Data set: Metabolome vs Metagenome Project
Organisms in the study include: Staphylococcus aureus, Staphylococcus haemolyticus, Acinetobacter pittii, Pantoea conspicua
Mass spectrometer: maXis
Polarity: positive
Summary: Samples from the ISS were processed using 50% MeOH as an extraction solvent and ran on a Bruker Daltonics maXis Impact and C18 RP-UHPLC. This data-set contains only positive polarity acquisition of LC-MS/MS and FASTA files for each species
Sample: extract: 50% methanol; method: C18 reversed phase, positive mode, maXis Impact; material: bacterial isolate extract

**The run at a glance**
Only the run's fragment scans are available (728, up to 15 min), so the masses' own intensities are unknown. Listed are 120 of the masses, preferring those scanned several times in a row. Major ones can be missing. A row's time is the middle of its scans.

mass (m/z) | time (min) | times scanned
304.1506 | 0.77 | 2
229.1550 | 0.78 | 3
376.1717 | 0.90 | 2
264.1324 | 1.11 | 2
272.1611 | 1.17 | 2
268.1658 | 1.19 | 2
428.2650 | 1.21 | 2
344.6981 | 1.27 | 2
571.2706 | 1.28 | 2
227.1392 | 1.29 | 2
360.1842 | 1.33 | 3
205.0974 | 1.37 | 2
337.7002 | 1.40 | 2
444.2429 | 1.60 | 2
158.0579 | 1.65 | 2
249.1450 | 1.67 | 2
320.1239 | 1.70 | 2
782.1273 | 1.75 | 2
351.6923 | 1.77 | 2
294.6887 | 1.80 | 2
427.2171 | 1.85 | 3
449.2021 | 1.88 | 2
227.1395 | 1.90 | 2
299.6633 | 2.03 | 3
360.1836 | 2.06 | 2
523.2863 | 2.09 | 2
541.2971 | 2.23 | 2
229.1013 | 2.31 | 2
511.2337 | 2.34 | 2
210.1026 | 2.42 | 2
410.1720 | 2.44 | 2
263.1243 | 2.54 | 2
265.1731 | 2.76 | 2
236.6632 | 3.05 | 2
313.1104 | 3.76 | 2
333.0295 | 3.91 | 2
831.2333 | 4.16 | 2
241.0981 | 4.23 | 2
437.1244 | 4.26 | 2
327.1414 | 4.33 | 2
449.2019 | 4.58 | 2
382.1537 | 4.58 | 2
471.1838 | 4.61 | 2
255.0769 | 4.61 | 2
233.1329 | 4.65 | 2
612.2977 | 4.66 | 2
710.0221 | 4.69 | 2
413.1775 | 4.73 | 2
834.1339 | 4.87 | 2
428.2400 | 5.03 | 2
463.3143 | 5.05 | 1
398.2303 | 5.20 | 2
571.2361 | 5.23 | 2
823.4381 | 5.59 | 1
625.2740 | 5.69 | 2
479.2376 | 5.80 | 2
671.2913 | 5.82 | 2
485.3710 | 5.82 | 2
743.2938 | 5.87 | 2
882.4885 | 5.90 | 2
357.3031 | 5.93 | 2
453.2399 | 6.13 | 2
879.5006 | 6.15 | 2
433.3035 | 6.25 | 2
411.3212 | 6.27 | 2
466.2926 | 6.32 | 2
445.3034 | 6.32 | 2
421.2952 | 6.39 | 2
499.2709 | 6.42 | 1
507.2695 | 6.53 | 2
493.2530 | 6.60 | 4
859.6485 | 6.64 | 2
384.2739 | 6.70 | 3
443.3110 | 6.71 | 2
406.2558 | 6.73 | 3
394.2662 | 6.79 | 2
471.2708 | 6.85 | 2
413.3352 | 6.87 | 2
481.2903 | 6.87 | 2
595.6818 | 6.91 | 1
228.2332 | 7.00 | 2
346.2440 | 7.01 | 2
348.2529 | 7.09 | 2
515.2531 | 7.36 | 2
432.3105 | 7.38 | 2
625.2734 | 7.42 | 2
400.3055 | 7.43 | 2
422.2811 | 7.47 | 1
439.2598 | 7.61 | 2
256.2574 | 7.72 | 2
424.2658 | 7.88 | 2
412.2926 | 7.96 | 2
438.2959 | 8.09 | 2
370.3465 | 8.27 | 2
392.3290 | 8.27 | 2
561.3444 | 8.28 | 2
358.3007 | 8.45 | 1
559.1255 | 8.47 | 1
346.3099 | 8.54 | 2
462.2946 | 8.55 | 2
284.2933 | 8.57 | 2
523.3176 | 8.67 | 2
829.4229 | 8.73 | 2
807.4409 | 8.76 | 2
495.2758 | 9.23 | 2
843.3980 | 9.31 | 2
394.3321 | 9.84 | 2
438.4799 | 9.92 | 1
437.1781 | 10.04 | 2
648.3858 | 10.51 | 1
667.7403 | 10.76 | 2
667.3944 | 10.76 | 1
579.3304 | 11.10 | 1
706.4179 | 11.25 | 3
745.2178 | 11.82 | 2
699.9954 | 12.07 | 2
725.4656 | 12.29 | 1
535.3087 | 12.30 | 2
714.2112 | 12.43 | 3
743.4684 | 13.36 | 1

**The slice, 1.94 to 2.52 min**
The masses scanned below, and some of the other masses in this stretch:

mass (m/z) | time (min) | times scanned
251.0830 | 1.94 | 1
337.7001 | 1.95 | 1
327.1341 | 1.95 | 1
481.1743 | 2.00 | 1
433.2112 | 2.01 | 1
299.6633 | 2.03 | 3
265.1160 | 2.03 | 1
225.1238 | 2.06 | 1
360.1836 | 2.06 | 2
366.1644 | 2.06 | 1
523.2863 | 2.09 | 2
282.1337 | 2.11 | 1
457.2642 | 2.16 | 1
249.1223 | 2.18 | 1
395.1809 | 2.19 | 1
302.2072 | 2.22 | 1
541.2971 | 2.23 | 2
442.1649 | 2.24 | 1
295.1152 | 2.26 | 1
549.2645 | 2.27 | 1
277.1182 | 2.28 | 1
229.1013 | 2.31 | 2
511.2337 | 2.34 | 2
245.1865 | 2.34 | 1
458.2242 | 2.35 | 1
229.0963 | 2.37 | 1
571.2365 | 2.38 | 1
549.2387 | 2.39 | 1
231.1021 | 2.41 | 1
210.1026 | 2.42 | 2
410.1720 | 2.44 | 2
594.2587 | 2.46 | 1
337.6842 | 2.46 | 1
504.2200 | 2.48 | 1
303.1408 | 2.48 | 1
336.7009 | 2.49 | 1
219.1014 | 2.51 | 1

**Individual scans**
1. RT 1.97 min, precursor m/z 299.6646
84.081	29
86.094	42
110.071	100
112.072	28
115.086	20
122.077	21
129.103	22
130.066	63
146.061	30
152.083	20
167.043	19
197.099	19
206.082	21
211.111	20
Fragments with one fitting formula: 84.081 C5H10N+. Commonly read as 84.081 (lysine or pipecolate immonium), though other structures fit.

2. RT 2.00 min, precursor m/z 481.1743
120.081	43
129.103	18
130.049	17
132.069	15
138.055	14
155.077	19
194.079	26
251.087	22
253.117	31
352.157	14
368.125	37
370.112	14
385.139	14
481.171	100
Fragments with one fitting formula: 138.055 C7H8NO2+, 130.049 C5H8NO3+, 120.081 C8H10N+. Commonly read as 120.081 (phenylalanine immonium), though other structures fit.

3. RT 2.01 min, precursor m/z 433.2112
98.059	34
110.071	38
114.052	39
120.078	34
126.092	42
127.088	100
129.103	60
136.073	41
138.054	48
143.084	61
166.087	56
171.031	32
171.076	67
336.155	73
Fragments with one fitting formula: 171.076 C7H11N2O3+, 166.087 C9H12NO2+, 129.103 C6H13N2O+, 126.092 C7H12NO+.

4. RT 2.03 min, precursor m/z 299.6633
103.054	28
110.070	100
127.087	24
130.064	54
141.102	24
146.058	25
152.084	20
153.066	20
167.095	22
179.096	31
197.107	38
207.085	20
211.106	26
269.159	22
No confident match or formula.

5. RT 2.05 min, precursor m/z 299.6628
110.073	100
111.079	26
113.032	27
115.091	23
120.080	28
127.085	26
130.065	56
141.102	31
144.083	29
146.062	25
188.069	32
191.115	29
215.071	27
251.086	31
No confident match or formula.

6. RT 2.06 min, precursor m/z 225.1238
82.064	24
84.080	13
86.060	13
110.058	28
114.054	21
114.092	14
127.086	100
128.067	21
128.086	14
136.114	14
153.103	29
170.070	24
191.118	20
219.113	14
Ion formula probably C11H17N2O3+.

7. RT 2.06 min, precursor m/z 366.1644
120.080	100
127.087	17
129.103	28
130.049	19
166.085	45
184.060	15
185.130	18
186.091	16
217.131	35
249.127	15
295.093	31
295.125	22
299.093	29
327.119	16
Ion formula probably C15H25N3NaO6+. A better scan would help confirm this. Estimated probability 0.70.
Peak formulas, by exact mass: 120.080: C8H10N+ | 127.087: C6H11N2O+ | 130.049: C5H8NO3+ | 166.085: C9H12NO2+ | 184.060: C8H10NO4+ | 186.091: C12H12NO+ | 217.131: C11H18N2NaO+ | 295.125: C12H20N2NaO5+ loss of C3H5NO

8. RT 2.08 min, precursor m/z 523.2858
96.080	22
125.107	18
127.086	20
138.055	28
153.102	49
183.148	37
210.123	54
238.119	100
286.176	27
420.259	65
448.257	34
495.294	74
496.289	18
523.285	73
Fragments with one fitting formula: 153.102 C8H13N2O+, 125.107 C7H13N2+, 96.080 C6H10N+.

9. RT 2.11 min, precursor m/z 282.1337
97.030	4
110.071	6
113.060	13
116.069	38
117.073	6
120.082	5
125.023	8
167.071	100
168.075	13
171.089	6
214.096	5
Ion C14H20NO5+, likely [M+H]+ of C14H19NO5; structure open. Estimated probability 0.78.
Peak formulas, by exact mass: 113.060: C6H9O2+ | 116.069: C5H10NO2+ | 125.023: C6H5O3+ | 167.071: C9H11O3+

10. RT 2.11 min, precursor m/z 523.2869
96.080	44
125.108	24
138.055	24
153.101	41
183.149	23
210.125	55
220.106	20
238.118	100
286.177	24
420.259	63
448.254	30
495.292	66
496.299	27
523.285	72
Precursor loses CO to 495.292, C2H5NO2 to 448.254. Fragments with one fitting formula: 138.055 C7H8NO2+, 125.108 C7H13N2+, 96.080 C6H10N+.

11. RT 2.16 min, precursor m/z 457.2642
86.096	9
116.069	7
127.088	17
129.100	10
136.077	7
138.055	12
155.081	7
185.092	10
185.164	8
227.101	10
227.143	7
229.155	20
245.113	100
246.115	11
Ion C21H37N4O7+, likely [M+H]+ of C21H36N4O7; structure open. A better scan would help confirm this. Estimated probability 0.71.
Peak formulas, by exact mass: 86.096: C5H12N+ | 138.055: C7H8NO2+ | 155.081: C7H11N2O2+ | 185.092: C8H13N2O3+ | 185.164: C10H21N2O+ | 227.101: C10H15N2O4+ | 227.143: C16H19O+ | 229.155: C11H21N2O3+ | 245.113: C10H17N2O5+

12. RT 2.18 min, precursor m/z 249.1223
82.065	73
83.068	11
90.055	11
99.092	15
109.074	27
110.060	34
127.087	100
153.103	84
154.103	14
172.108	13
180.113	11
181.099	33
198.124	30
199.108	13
Fragments with one fitting formula: 127.087 C6H11N2O+, 110.060 C6H8NO+, 99.092 C5H11N2+, 90.055 C3H8NO2+, 82.065 C5H8N+.

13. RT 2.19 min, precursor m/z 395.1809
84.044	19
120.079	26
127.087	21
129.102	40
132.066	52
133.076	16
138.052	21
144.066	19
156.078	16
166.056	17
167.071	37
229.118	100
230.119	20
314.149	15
Fragments with one fitting formula: 144.066 C6H10NO3+, 133.076 C8H9N2+, 132.066 C5H10NO3+, 129.102 C6H13N2O+, 127.087 C6H11N2O+, 84.044 C4H6NO+. Commonly read as 84.044 (glutamate or glutamine fragment), though other structures fit.

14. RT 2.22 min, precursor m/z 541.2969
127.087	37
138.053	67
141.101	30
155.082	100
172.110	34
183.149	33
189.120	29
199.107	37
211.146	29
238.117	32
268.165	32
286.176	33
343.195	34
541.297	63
Fragments with one fitting formula: 127.087 C6H11N2O+.

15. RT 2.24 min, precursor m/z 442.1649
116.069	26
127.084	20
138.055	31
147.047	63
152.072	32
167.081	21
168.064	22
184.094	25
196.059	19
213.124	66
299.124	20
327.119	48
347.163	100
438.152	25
Fragments with one fitting formula: 116.069 C5H10NO2+.

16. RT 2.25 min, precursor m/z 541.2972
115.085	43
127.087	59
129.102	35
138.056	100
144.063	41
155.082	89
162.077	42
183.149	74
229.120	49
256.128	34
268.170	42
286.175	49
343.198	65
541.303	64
Fragments with one fitting formula: 127.087 C6H11N2O+.

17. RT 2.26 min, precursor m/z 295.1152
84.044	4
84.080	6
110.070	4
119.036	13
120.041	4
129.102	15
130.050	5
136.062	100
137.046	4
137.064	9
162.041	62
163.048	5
Ion C11H15N6O4+, likely [M+H]+ of C11H14N6O4; structure open. A better scan would help confirm this. Estimated probability 0.89.
Structure candidates for C11H14N6O4 [M+H]+, most likely first: COC(=O)C(NC(=O)Nc1ncnc2nc[nH]c12)C(C)O (in silico) 17% | not listed 83%
Peak formulas, by exact mass: 84.044: C4H6NO+ | 84.080: C5H10N+ | 119.036: C7H5NO+• | 130.050: C5H8NO3+ | 136.062: C5H6N5+ | 137.046: C5H5N4O+ | 162.041: C6H4N5O+

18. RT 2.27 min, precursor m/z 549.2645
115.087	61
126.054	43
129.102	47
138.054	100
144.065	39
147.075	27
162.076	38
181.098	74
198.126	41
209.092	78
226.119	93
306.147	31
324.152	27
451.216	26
Fragments with one fitting formula: 147.075 C5H11N2O3+, 144.065 C6H10NO3+, 115.087 C5H11N2O+.

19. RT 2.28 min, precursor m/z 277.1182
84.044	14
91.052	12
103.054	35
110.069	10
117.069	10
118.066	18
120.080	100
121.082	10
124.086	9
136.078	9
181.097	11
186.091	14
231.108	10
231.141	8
Ion C14H17N2O4+, likely [M+H]+ of C14H16N2O4; structure open. Estimated probability 0.90.
Peak formulas, by exact mass: 84.044: C4H6NO+ | 103.054: C8H7+ | 117.069: C9H9+ | 120.080: C8H10N+ | 181.097: C9H13N2O2+ loss of C5H4O2 | 186.091: C12H12NO+ loss of C2H5NO3

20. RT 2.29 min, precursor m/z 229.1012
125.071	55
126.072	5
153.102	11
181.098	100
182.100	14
[M+H]+ of C10H16N2O2S; a weak lead is cyclo(methionylpropyl), CSCCC1NC(=O)C2CCCN2C1=O or something close to it. Estimated probability 0.59.
Peak formulas, by exact mass: 125.071: C6H9N2O+ | 153.102: C8H13N2O+ loss of C2H4OS | 181.098: C9H13N2O2+ loss of CH4S

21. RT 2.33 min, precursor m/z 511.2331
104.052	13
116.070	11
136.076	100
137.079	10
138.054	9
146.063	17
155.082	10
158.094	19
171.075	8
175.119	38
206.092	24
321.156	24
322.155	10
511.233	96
Ion C22H35N6O6S+, likely [M+H]+ of C22H34N6O6S; structure open. Estimated probability 0.96.
Peak formulas, by exact mass: 104.052: C4H10NS+ | 116.070: C5H10NO2+ | 136.076: C8H10NO+ | 138.054: C7H8NO2+ | 146.063: C6H12NOS+ | 175.119: C6H15N4O2+ | 206.092: C10H12N3O2+ | 321.156: C15H21N4O4+ | 511.233: precursor

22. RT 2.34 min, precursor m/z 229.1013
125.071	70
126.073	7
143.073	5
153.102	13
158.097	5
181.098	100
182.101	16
Ion formula probably C10H17N2O2S+. This spectrum alone may not be enough to confirm it.

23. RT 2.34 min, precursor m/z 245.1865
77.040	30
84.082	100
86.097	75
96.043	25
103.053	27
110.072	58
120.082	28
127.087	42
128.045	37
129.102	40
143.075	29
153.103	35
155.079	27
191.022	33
Fragments with one fitting formula: 127.087 C6H11N2O+, 86.097 C5H12N+. Commonly read as 86.097 (leucine or isoleucine immonium), though other structures fit.

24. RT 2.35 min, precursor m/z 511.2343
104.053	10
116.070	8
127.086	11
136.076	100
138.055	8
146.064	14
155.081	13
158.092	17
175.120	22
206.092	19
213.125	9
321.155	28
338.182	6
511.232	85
Ion C22H35N6O6S+, likely [M+H]+ of C22H34N6O6S; structure open. Estimated probability 0.96.
Peak formulas, by exact mass: 104.053: C4H10NS+ | 116.070: C5H10NO2+ | 127.086: C6H11N2O+ | 136.076: C8H10NO+ | 138.055: C7H8NO2+ | 155.081: C7H11N2O2+ | 158.092: C6H12N3O2+ | 206.092: C10H12N3O2+ | 321.155: C15H21N4O4+ | 338.182: C15H24N5O4+ | 511.232: precursor

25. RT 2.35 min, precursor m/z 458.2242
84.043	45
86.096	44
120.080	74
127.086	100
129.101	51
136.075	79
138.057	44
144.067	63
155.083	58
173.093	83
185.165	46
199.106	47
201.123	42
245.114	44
Fragments with one fitting formula: 127.086 C6H11N2O+, 120.080 C8H10N+, 86.096 C5H12N+. Commonly read as 120.080 (phenylalanine immonium), 86.096 (leucine or isoleucine immonium), though other structures fit.

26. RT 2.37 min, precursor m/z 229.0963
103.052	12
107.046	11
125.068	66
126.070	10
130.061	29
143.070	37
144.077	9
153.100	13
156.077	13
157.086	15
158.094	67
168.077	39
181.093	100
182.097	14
Precursor loses CH4S to 181.093. Fragments with one fitting formula: 157.086 C8H13O3+.

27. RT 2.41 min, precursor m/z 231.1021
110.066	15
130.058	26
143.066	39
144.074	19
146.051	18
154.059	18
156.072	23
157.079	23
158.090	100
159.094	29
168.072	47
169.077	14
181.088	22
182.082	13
Unassigned.

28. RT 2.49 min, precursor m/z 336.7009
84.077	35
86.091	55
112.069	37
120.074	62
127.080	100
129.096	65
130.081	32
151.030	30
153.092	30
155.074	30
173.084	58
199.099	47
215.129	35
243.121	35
No annotation.

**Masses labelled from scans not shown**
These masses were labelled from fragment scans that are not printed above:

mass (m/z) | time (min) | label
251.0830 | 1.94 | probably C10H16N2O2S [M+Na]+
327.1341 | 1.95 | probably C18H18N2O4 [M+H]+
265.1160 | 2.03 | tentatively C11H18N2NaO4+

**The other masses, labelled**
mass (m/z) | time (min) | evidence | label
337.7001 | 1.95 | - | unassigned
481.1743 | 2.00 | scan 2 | unassigned
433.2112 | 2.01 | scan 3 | unassigned
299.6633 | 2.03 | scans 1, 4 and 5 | unassigned
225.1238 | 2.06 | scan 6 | tentatively C11H17N2O3+
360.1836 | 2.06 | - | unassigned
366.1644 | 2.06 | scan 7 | tentatively C15H25N3NaO6+
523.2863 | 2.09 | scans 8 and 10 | unassigned
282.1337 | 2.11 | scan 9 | probably C14H19NO5 [M+H]+
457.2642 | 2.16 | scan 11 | probably C21H36N4O7 [M+H]+
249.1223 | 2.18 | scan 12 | unassigned
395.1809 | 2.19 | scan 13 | unassigned
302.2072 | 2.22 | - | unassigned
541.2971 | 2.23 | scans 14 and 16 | unassigned
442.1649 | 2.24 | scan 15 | unassigned
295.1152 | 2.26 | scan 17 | probably C11H14N6O4 [M+H]+
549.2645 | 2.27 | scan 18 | unassigned
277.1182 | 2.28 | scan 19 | probably C14H16N2O4 [M+H]+
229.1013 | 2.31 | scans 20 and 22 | tentatively cyclo(methionylpropyl) or an isomer, C10H16N2O2S [M+H]+
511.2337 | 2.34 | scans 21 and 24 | probably C22H34N6O6S [M+H]+
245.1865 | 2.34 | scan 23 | unassigned
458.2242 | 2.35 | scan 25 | unassigned
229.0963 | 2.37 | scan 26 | unassigned
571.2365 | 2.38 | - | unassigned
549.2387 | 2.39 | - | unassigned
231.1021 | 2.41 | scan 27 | unassigned
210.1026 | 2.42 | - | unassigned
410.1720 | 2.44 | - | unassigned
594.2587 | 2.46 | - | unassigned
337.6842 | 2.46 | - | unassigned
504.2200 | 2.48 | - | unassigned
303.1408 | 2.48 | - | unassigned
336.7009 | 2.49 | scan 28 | unassigned
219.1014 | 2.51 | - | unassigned